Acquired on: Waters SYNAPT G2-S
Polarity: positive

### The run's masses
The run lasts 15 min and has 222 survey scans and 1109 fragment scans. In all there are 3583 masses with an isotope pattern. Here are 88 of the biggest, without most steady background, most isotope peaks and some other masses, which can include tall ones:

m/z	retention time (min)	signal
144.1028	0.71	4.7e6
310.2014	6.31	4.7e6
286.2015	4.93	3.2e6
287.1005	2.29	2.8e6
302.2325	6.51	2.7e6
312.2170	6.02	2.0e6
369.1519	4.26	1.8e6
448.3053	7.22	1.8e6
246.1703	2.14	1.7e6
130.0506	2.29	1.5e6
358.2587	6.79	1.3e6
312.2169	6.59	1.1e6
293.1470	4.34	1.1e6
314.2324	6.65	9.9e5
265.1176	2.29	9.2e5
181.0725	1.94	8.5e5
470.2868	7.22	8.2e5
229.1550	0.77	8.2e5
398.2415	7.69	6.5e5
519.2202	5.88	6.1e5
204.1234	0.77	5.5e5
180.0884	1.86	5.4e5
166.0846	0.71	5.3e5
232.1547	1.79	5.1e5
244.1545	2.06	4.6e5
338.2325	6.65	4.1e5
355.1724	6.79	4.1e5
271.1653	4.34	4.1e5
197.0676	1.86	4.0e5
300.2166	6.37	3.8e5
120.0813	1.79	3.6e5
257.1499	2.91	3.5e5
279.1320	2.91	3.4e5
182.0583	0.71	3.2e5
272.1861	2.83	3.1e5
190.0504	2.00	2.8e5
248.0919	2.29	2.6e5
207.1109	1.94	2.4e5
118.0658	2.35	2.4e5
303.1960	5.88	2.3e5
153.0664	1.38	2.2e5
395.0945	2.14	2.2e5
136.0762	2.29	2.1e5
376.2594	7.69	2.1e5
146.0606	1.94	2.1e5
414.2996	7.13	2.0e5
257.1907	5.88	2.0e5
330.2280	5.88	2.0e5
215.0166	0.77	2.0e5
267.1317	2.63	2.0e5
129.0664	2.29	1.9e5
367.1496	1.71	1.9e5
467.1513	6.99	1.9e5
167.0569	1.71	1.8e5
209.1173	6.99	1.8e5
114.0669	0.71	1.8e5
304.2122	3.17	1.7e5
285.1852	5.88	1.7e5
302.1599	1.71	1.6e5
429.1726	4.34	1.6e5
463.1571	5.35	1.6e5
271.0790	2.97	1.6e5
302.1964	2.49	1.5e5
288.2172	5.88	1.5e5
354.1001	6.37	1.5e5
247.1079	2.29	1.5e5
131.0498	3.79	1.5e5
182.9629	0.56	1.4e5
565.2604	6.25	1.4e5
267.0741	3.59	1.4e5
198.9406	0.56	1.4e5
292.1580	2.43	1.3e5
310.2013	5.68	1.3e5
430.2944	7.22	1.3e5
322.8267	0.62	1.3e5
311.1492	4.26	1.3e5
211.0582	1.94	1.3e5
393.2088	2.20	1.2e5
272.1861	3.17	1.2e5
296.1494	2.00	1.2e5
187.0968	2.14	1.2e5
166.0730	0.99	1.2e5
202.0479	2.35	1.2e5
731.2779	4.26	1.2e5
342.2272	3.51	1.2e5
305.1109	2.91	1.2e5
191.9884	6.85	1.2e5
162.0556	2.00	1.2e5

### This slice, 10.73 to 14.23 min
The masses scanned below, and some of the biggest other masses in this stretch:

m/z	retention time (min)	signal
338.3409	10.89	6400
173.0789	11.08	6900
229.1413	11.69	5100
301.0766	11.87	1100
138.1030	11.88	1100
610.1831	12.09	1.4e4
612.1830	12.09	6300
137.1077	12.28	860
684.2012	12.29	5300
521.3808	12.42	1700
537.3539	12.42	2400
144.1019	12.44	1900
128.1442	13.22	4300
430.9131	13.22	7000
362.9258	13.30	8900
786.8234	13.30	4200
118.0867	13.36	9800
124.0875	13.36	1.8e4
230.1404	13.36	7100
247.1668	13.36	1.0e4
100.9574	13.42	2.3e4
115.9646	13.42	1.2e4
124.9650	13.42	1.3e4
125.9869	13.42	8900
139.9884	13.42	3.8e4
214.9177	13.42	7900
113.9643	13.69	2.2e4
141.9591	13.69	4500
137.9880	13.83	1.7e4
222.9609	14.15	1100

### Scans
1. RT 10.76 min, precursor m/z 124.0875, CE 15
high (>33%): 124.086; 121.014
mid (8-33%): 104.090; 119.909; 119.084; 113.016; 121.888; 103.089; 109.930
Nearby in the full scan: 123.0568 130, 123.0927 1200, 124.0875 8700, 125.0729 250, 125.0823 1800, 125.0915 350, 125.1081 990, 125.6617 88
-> Tentative composition C6H10N3+. A better scan would help confirm this. Some main peaks are unassigned, so the spectrum may be mixed.

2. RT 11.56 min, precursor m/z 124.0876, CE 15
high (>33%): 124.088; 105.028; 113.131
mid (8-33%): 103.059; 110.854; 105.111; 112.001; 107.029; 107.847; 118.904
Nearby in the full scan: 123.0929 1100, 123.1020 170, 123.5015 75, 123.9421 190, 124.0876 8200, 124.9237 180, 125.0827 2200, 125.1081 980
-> Tentative composition C6H10N3+. A better scan would help confirm this. Some main peaks are unassigned, so the spectrum may be mixed.

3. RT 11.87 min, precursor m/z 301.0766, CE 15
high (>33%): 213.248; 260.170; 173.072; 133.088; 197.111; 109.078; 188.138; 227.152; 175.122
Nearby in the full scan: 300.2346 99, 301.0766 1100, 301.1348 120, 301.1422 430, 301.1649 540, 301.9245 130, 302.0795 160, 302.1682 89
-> Tentative composition C18H15NaOP+. This ion alone may not settle the call. Some main peaks are unassigned, so the spectrum may be mixed. The spectrum may be mixed.

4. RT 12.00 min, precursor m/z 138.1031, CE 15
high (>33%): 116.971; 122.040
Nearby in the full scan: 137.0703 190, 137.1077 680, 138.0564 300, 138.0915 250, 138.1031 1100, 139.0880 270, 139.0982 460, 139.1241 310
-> Ion formula C7H12N3+; adduct and structure open. A better scan would help confirm this. The spectrum may be mixed.

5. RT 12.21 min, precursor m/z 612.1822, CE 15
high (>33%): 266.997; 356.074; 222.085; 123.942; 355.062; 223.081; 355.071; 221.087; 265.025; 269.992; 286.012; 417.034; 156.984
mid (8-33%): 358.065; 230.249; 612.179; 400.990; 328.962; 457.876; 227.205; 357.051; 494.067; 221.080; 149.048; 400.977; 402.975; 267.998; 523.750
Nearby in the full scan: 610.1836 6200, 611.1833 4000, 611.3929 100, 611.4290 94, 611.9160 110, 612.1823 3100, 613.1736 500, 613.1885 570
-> Likely siloxane background ion. A better scan would help confirm this. Confidence 0.93.

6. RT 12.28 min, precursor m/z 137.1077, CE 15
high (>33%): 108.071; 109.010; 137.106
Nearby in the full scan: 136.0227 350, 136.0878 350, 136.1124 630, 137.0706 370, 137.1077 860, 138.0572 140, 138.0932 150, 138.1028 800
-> Ion formula C8H13N2+; adduct and structure open. A better scan would help confirm this. Some main peaks are unassigned, so the spectrum may be mixed. The spectrum may be mixed.

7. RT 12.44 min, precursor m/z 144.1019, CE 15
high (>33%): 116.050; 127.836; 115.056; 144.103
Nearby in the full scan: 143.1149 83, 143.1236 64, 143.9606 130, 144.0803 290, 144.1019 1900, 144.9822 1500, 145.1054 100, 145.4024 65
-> Ion formula C7H14NO2+; adduct and structure open.

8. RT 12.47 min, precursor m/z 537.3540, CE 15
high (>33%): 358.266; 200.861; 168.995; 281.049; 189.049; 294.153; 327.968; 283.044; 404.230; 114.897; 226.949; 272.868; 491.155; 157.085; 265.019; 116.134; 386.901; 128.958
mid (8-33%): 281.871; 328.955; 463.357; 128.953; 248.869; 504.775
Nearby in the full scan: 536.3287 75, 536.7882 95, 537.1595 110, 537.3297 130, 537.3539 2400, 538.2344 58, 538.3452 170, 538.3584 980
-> Tentative composition C29H54KO6+. This ion alone may not settle the call. Some main peaks are unassigned, so the spectrum may be mixed.

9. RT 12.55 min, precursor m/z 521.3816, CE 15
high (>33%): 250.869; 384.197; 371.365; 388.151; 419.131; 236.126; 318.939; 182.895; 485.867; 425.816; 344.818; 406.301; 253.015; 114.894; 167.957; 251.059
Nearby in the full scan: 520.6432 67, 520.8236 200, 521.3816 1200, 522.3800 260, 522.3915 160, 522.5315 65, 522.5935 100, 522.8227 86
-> Tentative composition C29H54NaO6+. A better scan would help confirm this. Some main peaks are unassigned, so the spectrum may be mixed.

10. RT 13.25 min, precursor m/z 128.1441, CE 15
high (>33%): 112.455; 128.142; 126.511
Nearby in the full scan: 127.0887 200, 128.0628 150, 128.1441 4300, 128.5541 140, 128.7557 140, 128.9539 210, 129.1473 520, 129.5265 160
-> Ion formula C8H18N+; adduct and structure open. A better scan would help confirm this. Some main peaks are unassigned, so the spectrum may be mixed. The spectrum may be mixed.

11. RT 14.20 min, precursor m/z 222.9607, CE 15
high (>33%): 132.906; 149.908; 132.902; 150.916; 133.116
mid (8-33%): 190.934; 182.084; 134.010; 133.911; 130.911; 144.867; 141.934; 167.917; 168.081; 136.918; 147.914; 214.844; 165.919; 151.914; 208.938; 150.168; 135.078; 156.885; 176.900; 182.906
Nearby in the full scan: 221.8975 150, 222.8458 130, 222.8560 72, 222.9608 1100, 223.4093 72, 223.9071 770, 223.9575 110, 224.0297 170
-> Likely inorganic or metal-containing ion. A better scan would help confirm this. Confidence 0.76.

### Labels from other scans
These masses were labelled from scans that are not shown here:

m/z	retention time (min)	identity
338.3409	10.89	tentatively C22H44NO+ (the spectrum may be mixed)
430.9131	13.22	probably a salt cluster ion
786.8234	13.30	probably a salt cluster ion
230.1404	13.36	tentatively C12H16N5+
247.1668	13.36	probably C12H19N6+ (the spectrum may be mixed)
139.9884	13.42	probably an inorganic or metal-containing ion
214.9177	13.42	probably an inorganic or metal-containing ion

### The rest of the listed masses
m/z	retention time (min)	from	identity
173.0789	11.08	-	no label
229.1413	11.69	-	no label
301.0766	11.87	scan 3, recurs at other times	tentatively C18H15NaOP+ (the spectrum may be mixed) (perhaps background, or a peak's tail)
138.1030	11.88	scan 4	probably C7H12N3+ (the spectrum may be mixed)
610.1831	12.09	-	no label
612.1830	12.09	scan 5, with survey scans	probably an isotope peak of 610.1831
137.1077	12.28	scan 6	probably C8H13N2+ (the spectrum may be mixed)
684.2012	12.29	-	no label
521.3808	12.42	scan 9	tentatively C29H54NaO6+ (the spectrum may be mixed)
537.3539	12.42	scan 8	tentatively C29H54KO6+ (the spectrum may be mixed)
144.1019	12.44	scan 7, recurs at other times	probably C7H14NO2+ (perhaps background, or a peak's tail)
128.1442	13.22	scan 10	probably C8H18N+ (the spectrum may be mixed)
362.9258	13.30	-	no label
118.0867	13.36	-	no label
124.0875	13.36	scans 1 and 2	tentatively C6H10N3+ (the spectrum may be mixed)
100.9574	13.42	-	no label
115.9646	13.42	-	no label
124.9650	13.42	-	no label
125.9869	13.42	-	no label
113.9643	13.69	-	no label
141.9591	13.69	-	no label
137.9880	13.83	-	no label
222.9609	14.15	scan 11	probably an inorganic or metal-containing ion